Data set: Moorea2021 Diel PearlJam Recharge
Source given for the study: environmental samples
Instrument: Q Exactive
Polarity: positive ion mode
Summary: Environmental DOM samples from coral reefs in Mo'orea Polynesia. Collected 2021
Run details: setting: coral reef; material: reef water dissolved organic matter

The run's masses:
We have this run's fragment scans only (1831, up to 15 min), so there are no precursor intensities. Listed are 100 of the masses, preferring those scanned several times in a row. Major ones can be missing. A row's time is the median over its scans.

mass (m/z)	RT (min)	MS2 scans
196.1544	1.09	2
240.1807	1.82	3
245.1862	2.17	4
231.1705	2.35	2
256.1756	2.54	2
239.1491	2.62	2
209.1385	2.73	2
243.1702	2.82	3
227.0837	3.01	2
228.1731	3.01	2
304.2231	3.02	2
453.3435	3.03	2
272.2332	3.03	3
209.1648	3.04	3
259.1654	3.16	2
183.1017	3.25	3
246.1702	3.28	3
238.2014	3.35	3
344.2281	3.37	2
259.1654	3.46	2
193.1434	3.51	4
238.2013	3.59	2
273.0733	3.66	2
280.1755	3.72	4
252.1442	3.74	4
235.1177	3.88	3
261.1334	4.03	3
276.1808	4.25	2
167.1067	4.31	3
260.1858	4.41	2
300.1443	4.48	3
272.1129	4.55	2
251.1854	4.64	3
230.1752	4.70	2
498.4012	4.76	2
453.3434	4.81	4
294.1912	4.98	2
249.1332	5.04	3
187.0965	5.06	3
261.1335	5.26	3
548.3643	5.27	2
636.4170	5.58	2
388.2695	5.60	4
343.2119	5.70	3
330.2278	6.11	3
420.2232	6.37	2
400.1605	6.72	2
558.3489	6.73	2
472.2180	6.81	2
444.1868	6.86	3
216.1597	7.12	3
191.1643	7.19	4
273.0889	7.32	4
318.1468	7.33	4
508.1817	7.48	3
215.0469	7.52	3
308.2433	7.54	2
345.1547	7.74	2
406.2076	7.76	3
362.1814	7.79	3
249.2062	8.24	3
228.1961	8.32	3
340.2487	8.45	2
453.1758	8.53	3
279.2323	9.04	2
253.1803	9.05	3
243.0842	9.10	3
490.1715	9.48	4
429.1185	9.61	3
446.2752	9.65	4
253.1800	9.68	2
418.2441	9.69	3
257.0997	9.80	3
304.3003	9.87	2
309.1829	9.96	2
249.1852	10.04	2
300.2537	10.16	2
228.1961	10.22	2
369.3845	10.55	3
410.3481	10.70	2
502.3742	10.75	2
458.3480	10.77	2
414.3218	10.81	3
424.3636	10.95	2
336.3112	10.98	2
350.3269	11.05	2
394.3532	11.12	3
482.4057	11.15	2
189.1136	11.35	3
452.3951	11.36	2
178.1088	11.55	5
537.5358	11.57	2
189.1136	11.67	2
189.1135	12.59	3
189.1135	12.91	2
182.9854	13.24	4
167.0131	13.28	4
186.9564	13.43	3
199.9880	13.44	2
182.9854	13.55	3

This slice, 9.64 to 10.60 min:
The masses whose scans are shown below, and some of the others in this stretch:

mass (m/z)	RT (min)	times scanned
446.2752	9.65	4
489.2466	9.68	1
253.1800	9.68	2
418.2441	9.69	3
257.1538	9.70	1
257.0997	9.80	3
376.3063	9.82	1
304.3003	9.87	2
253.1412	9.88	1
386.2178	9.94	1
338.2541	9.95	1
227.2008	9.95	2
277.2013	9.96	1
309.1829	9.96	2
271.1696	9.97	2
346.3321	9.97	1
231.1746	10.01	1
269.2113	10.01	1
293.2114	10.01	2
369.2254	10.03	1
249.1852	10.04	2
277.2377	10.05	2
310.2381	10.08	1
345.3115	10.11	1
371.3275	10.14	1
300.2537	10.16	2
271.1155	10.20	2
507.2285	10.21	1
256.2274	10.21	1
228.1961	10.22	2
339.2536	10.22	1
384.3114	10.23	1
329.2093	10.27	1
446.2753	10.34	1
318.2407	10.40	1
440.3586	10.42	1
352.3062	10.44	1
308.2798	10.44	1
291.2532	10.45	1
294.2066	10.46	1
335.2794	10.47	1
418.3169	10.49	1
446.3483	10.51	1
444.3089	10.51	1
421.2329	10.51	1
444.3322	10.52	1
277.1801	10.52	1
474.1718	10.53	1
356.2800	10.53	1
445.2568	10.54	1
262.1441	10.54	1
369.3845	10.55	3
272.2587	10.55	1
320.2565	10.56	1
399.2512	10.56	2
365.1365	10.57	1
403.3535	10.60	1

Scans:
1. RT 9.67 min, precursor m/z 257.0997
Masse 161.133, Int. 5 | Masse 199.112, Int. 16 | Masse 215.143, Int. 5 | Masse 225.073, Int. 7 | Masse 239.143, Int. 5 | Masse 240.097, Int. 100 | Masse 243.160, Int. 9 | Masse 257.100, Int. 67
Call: Likely formula C16H16OS ([M+H]+, ion C16H17OS+).
Candidates for C16H16OS [M+H]+, with the chance of each: 3-ethyl-8-methyl-6H-benzo[c]thiochromene 5-oxide, CCc1ccc2c(c1)S(=O)Cc1cc(C)ccc1-2: 0.04 | 2,9,9-trimethylthioxanthene 10-oxide, Cc1ccc2c(c1)C(C)(C)c1ccccc1S2=O: 0.03 | CCc1ccc2c(c1)S(=O)c1cc(CC)ccc1-2 (in silico): 0.03 | something else: 0.90
Peaks: m/z 257.100 precursor | m/z 240.097 C16H16S+• | m/z 225.073 C15H13S+ loss of CH4O | m/z 199.112 C14H15O+ loss of C2H2S

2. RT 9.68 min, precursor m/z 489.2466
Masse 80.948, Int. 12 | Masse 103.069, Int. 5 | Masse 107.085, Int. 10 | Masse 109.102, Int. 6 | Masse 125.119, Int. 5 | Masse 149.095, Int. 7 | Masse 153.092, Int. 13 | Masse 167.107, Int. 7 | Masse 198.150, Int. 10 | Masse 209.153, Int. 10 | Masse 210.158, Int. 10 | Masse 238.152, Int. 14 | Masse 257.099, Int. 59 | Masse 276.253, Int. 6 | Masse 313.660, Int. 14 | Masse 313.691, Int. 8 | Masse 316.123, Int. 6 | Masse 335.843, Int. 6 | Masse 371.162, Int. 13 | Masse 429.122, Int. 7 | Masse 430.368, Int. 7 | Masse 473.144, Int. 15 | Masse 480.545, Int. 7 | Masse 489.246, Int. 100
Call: Fragments with one fitting formula: 109.102 C8H13+, 107.085 C8H11+. No formula scored well. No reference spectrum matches.

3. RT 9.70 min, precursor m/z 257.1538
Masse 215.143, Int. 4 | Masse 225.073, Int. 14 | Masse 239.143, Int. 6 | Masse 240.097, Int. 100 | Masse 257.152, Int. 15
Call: Best ion formula, uncertain: C17H21O2+. Some main peaks are unassigned, so the spectrum may be mixed.

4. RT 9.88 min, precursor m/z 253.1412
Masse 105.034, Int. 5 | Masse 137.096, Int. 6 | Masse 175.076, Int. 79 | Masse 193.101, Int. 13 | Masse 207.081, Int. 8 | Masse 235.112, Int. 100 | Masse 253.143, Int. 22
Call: Likely formula C12H22O4 ([M+Na]+, ion C12H22NaO4+). Some main peaks are unassigned, so the spectrum may be mixed.

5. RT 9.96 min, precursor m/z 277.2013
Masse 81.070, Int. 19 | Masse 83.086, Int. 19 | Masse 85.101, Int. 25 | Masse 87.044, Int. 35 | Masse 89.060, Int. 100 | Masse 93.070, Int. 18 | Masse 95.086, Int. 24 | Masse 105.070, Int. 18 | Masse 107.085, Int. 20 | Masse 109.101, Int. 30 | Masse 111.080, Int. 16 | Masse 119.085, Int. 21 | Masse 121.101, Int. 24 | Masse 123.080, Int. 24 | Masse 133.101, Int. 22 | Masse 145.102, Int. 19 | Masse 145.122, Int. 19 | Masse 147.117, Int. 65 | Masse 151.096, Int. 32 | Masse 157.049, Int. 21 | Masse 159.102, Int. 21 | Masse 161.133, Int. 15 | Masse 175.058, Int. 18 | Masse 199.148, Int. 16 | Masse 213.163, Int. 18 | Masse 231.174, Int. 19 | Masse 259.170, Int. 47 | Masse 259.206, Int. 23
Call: Likely formula C14H28O5 ([M+H]+, ion C14H29O5+). A better scan would help confirm this.
Candidates for C14H28O5 [M+H]+, with the chance of each: butyl 2-[2-(2-butoxyethoxy)ethoxy]acetate, CCCCOCCOCCOCC(=O)OCCCC: 0.10 | something else: 0.90
Peaks: m/z 161.133 C12H17+ | m/z 159.102 C8H15O3+ loss of C6H14O2 | m/z 151.096 C6H15O4+ loss of C8H14O | m/z 147.117 C11H15+ | m/z 145.122 C8H17O2+ loss of C6H12O3 | m/z 145.102 C11H13+ | m/z 133.101 C10H13+ | m/z 123.080 C8H11O+ | m/z 121.101 C9H13+ | m/z 119.085 C9H11+ | m/z 111.080 C7H11O+ | m/z 109.101 C8H13+ | m/z 107.085 C8H11+ | m/z 105.070 C8H9+ | m/z 95.086 C7H11+ | m/z 93.070 C7H9+ | m/z 89.060 C4H9O2+ loss of C10H20O3 | m/z 87.044 C4H7O2+ loss of C10H22O3 | m/z 85.101 C6H13+ loss of C8H16O5 | m/z 83.086 C6H11+ loss of C8H18O5 | m/z 81.070 C6H9+

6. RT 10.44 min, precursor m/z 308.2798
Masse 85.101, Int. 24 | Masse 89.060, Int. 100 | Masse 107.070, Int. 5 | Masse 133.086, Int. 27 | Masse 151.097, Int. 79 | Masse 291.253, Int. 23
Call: Tentatively 2-[2-(2-decoxyethoxy)ethoxy]ethanol, CCCCCCCCCCOCCOCCOCCO or a related isomer (C16H34O4, [M+NH4]+). Class: Organooxygen compounds.
Peaks: m/z 291.253 C16H35O4+ loss of NH3 | m/z 151.097 C6H15O4+ loss of C10H23N | m/z 107.070 C4H11O3+ | m/z 85.101 C6H13+

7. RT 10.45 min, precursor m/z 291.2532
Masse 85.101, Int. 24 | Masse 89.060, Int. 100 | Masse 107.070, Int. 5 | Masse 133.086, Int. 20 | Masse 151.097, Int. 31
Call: Appears at about the same time as scan 6, and the two masses fit one molecule, C16H34O4, as [M+NH4]+ there and [M+H]+ here. That would make the ion C16H35O4+.
Peaks: m/z 151.097 C6H15O4+ loss of C10H20 | m/z 107.070 C4H11O3+ loss of C12H24O | m/z 85.101 C6H13+

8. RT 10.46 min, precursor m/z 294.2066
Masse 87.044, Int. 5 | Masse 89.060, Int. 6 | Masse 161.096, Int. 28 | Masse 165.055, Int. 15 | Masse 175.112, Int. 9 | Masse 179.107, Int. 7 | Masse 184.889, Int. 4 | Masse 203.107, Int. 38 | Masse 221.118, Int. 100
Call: Ion formula C17H28NO3+; adduct and structure open.
Peaks: m/z 221.118 C13H17O3+ loss of C4H11N | m/z 179.107 C11H15O2+ loss of C6H13NO | m/z 175.112 C12H15O+ loss of C5H13NO2 | m/z 165.055 C9H9O3+ loss of C8H19N | m/z 161.096 C11H13O+ loss of C6H15NO2 | m/z 87.044 C4H7O2+

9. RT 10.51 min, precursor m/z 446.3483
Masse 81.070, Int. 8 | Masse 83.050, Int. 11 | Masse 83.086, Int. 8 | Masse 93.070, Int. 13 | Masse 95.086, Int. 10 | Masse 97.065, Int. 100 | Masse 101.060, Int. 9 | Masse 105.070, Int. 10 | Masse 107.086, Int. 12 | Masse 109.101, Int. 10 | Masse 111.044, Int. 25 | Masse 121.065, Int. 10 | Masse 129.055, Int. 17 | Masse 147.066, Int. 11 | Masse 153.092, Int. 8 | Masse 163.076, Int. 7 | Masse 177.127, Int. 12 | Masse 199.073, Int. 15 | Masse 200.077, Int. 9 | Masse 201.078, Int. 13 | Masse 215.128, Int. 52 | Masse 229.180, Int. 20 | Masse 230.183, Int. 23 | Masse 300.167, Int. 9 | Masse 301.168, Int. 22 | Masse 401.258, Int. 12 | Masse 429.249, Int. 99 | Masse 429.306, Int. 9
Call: Likely formula C24H44O6 ([M+NH4]+, ion C24H48NO6+).
Peaks: m/z 229.180 C13H25O3+ | m/z 215.128 C11H19O4+ | m/z 177.127 C12H17O+ | m/z 163.076 C10H11O2+ | m/z 153.092 C9H13O2+ | m/z 147.066 C6H11O4+ | m/z 129.055 C6H9O3+ | m/z 121.065 C8H9O+ | m/z 111.044 C6H7O2+ | m/z 109.101 C8H13+ | m/z 107.086 C8H11+ | m/z 105.070 C8H9+ | m/z 101.060 C5H9O2+ | m/z 97.065 C6H9O+ | m/z 95.086 C7H11+ | m/z 93.070 C7H9+ | m/z 83.086 C6H11+ | m/z 83.050 C5H7O+ | m/z 81.070 C6H9+

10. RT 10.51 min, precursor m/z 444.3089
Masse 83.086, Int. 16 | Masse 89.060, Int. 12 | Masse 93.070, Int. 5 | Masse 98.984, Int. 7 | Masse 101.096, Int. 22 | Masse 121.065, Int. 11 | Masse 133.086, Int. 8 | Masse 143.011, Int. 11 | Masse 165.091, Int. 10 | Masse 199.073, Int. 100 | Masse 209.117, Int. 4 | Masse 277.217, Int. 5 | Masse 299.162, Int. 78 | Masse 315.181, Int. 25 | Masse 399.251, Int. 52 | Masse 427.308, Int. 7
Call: Best ion formula, uncertain: C20H47NO7P+. A better scan would help confirm this.
Peaks: m/z 399.251 C18H40O7P+ loss of C2H7N | m/z 299.162 C12H28O6P+ loss of C8H19NO | m/z 277.217 C18H29O2+ | m/z 209.117 C12H17O3+ | m/z 199.073 C6H16O5P+ | m/z 165.091 C10H13O2+ | m/z 143.011 C2H8O5P+ | m/z 133.086 C6H13O3+ | m/z 121.065 C8H9O+ | m/z 101.096 C6H13O+ | m/z 98.984 H4O4P+ | m/z 93.070 C7H9+ | m/z 89.060 C4H9O2+ | m/z 83.086 C6H11+

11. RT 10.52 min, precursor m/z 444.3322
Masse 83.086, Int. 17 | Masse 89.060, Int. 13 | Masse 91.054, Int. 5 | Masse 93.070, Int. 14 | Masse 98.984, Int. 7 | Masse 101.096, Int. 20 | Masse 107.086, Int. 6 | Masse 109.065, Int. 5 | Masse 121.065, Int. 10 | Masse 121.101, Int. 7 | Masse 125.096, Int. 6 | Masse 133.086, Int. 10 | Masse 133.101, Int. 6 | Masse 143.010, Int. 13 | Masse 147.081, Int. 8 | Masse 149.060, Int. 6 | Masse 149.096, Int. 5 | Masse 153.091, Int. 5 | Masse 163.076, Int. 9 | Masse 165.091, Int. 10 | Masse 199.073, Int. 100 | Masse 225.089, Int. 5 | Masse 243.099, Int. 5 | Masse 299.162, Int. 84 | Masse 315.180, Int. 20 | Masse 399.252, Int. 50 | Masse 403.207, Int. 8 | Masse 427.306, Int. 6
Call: Likely formula C24H42O6 ([M+NH4]+, ion C24H46NO6+). Some main peaks are unassigned, so the spectrum may be mixed.

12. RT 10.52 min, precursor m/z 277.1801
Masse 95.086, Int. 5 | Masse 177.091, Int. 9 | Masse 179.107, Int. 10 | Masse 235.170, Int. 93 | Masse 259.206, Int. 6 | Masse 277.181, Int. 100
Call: Ion formula C17H25O3+; adduct and structure open.
Peaks: m/z 277.181 precursor | m/z 235.170 C15H23O2+ loss of C2H2O | m/z 179.107 C11H15O2+ loss of C6H10O | m/z 177.091 C11H13O2+ loss of C6H12O | m/z 95.086 C7H11+ loss of C10H14O3

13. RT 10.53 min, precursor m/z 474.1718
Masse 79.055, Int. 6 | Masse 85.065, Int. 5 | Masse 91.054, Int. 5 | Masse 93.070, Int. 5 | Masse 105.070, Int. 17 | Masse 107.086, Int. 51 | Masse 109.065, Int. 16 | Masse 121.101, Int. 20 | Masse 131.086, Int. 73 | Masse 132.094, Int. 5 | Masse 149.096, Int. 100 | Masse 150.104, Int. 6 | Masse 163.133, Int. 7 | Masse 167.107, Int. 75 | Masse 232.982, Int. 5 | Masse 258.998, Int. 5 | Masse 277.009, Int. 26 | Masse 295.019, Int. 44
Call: Fragments with one fitting formula: 163.133 C8H19O3+, 131.086 C10H11+, 121.101 C9H13+, 107.086 C8H11+, 105.070 C8H9+, 85.065 C5H9O+, 79.055 C6H7+. No formula scored well. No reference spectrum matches.

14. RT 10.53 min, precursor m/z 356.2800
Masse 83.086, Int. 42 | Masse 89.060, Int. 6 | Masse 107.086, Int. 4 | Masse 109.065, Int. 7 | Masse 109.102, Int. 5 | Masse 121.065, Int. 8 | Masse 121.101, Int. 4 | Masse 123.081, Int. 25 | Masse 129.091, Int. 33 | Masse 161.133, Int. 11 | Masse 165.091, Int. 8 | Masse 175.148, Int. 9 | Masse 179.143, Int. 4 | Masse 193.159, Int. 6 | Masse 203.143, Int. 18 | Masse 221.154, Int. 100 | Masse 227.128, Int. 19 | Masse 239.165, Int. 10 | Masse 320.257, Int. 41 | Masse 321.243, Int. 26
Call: Best ion formula, uncertain: C20H38NO4+. A better scan would help confirm this.
Peaks: m/z 321.243 C20H33O3+ loss of H2O + NH3 | m/z 239.165 C14H23O3+ loss of C6H15NO | m/z 227.128 C12H19O4+ loss of C8H19N | m/z 193.159 C13H21O+ loss of C7H17NO3 | m/z 179.143 C12H19O+ loss of C8H19NO3 | m/z 175.148 C13H19+ | m/z 165.091 C10H13O2+ | m/z 161.133 C12H17+ | m/z 129.091 C7H13O2+ | m/z 123.081 C8H11O+ | m/z 121.101 C9H13+ | m/z 121.065 C8H9O+ | m/z 109.102 C8H13+ | m/z 109.065 C7H9O+ | m/z 107.086 C8H11+ | m/z 83.086 C6H11+

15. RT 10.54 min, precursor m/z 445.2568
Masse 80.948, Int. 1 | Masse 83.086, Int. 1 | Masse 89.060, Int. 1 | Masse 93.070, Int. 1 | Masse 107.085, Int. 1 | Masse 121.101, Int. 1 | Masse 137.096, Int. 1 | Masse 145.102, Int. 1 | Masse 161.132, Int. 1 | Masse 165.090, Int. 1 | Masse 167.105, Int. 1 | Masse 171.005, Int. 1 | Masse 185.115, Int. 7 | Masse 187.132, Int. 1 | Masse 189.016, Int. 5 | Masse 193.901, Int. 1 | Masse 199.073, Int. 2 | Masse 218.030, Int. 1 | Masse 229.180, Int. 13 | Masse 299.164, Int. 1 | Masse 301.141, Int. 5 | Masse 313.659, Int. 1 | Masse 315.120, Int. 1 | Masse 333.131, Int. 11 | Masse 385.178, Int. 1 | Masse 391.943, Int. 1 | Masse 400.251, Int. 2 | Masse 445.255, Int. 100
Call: Likely formula C24H38O6 ([M+Na]+, ion C24H38NaO6+).
Peaks: m/z 445.255 precursor | m/z 333.131 C16H22NaO6+ loss of C8H16 | m/z 315.120 C16H20NaO5+ loss of C8H18O | m/z 301.141 C16H22NaO4+ loss of C8H16O2 | m/z 229.180 C13H25O3+ | m/z 199.073 C11H12NaO2+ | m/z 189.016 C8H6NaO4+ | m/z 187.132 C10H19O3+ | m/z 185.115 C8H18NaO3+ | m/z 167.105 C8H16NaO2+ | m/z 161.132 C12H17+ | m/z 145.102 C11H13+ | m/z 137.096 C9H13O+ | m/z 121.101 C9H13+ | m/z 107.085 C8H11+ | m/z 93.070 C7H9+ | m/z 83.086 C6H11+

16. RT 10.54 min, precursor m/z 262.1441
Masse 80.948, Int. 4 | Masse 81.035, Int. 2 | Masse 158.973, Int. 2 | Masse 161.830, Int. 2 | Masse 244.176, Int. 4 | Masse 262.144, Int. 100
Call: Ion formula C15H20NO3+; adduct and structure open. A better scan would help confirm this.

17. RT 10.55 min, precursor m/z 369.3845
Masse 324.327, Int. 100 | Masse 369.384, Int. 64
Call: Likely Stearamidopropyl dimethylamine, CCCCCCCCCCCCCCCCCC(=O)NCCCN(C)C or a close isomer (C23H48N2O, [M+H]+). Class: Fatty Acyls.
Peaks: m/z 369.384 precursor | m/z 324.327 C21H42NO+ loss of C2H7N

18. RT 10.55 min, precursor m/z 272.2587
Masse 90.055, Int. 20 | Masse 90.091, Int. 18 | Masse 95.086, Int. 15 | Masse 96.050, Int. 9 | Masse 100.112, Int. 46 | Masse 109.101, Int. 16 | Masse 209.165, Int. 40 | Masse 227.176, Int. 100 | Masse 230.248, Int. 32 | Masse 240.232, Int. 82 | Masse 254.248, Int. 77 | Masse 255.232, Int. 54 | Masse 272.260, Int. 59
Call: Ion formula C16H34NO2+; adduct and structure open.
Peaks: m/z 272.260 precursor | m/z 255.232 C16H31O2+ loss of NH3 | m/z 254.248 C16H32NO+ loss of H2O | m/z 240.232 C15H30NO+ loss of CH4O | m/z 230.248 C14H32NO+ loss of C2H2O | m/z 109.101 C8H13+ | m/z 100.112 C6H14N+ loss of C10H20O2 | m/z 95.086 C7H11+ | m/z 90.091 C4H12NO+ loss of C12H22O | m/z 90.055 C3H8NO2+ loss of C13H26

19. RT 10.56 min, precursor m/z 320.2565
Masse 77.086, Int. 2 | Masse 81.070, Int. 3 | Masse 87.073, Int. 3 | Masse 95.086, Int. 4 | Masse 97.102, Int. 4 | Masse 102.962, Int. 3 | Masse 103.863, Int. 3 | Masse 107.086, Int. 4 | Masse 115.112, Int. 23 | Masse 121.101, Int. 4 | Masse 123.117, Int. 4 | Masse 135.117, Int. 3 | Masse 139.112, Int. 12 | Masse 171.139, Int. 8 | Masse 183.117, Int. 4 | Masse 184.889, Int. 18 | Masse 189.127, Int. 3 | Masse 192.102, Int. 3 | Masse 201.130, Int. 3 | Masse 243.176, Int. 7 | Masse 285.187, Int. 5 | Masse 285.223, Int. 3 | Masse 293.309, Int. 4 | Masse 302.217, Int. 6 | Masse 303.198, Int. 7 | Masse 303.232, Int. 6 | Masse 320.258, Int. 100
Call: Ion formula C18H35NNaO2+; adduct and structure open. Another ion of the same compound would help confirm this.

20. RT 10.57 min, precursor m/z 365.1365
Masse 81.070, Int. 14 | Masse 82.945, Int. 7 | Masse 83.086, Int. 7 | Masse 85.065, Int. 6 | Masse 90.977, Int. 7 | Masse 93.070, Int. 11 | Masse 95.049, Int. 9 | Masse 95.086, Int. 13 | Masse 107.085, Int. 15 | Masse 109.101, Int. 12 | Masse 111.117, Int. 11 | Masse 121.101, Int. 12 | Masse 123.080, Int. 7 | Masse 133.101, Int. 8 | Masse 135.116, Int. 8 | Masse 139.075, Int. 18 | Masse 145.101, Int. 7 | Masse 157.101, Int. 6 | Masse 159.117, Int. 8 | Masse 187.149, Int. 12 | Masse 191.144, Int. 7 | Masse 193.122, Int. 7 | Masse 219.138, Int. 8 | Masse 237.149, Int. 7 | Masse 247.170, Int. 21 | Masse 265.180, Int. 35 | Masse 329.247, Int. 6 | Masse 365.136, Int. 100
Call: Ion formula C20H22NaO5+; adduct and structure open. Another ion of the same compound would help confirm this.
Peaks: m/z 365.136 precursor | m/z 219.138 C14H19O2+ loss of C6H3NaO3 | m/z 193.122 C12H17O2+ loss of C8H5NaO3 | m/z 191.144 C13H19O+ loss of C7H3NaO4 | m/z 187.149 C14H19+ loss of C6H3NaO5 | m/z 159.117 C12H15+ | m/z 157.101 C12H13+ | m/z 145.101 C11H13+ | m/z 139.075 C8H11O2+ | m/z 135.116 C10H15+ | m/z 133.101 C10H13+ | m/z 123.080 C8H11O+ | m/z 121.101 C9H13+ | m/z 111.117 C8H15+ | m/z 109.101 C8H13+ | m/z 107.085 C8H11+ | m/z 95.086 C7H11+ | m/z 95.049 C6H7O+ | m/z 93.070 C7H9+ | m/z 85.065 C5H9O+ | m/z 83.086 C6H11+ | m/z 81.070 C6H9+

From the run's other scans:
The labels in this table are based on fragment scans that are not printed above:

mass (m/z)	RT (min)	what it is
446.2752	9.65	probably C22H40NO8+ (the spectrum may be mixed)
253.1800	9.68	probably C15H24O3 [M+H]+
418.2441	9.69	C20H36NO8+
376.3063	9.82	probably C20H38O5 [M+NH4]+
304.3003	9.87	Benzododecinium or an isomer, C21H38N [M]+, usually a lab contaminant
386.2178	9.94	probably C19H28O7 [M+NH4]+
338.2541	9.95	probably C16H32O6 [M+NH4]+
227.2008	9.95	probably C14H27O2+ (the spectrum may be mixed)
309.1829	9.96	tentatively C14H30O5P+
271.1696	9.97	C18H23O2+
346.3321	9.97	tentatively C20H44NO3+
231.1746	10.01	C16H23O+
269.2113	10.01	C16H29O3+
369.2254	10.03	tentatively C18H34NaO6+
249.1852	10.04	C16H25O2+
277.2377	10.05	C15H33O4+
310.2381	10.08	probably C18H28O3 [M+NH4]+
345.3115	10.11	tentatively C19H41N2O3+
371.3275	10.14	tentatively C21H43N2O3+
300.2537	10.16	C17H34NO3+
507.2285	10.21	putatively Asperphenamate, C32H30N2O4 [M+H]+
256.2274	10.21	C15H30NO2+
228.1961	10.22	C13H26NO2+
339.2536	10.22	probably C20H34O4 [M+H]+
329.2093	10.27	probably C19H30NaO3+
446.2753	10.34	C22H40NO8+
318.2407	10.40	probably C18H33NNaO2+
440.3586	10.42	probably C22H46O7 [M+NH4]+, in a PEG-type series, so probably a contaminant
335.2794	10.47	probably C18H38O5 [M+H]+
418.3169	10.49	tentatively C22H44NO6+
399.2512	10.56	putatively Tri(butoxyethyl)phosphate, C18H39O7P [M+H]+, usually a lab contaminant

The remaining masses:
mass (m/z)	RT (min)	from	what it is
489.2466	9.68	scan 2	unknown
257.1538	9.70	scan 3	tentatively C17H21O2+ (the spectrum may be mixed)
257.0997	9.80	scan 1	probably C16H16OS [M+H]+
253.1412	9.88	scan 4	probably C12H22O4 [M+Na]+ (the spectrum may be mixed)
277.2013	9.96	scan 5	probably C14H28O5 [M+H]+
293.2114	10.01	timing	probably [M+H]+ of the molecule that gives 310.2381 (C18H28O3)
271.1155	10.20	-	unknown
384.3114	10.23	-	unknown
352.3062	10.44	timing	probably [M+NH4]+ of the molecule that gives 335.2794 (C18H38O5)
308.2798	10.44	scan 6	tentatively 2-[2-(2-decoxyethoxy)ethoxy]ethanol or an isomer, C16H34O4 [M+NH4]+, usually a lab contaminant
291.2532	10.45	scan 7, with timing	probably [M+H]+ of the molecule that gives 308.2798 (tentatively 2-[2-(2-decoxyethoxy)ethoxy]ethanol or an isomer), usually a lab contaminant
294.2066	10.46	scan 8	C17H28NO3+
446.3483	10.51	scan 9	probably C24H44O6 [M+NH4]+
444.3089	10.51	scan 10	tentatively C20H47NO7P+
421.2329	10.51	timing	probably [M+Na]+ of the molecule that gives 399.2512 (putatively Tri(butoxyethyl)phosphate), usually a lab contaminant
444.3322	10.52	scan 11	probably C24H42O6 [M+NH4]+ (the spectrum may be mixed)
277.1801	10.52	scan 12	C17H25O3+
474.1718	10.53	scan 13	unknown
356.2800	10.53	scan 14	tentatively C20H38NO4+
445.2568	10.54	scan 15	probably C24H38O6 [M+Na]+
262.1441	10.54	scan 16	probably C15H20NO3+
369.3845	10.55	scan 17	likely Stearamidopropyl dimethylamine or an isomer, C23H48N2O [M+H]+, usually a lab contaminant
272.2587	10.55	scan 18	C16H34NO2+
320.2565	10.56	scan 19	probably C18H35NNaO2+
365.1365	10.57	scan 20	probably C20H22NaO5+
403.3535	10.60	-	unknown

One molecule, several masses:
- At 10.08 min, 2 masses probably come from one molecule, C18H28O3: 310.2381 [M+NH4]+ and 293.2114 [M+H]+.
- At 10.44 min, 2 masses probably come from one molecule, tentatively 2-[2-(2-decoxyethoxy)ethoxy]ethanol or an isomer (C16H34O4), usually a lab contaminant: 308.2798 [M+NH4]+ and 291.2532 [M+H]+.
- At 10.47 min, 2 masses probably come from one molecule, C18H38O5: 335.2794 [M+H]+ and 352.3062 [M+NH4]+.
- At 10.56 min, 2 masses probably come from one molecule, putatively Tri(butoxyethyl)phosphate (C18H39O7P), usually a lab contaminant: 399.2512 [M+H]+ and 421.2329 [M+Na]+.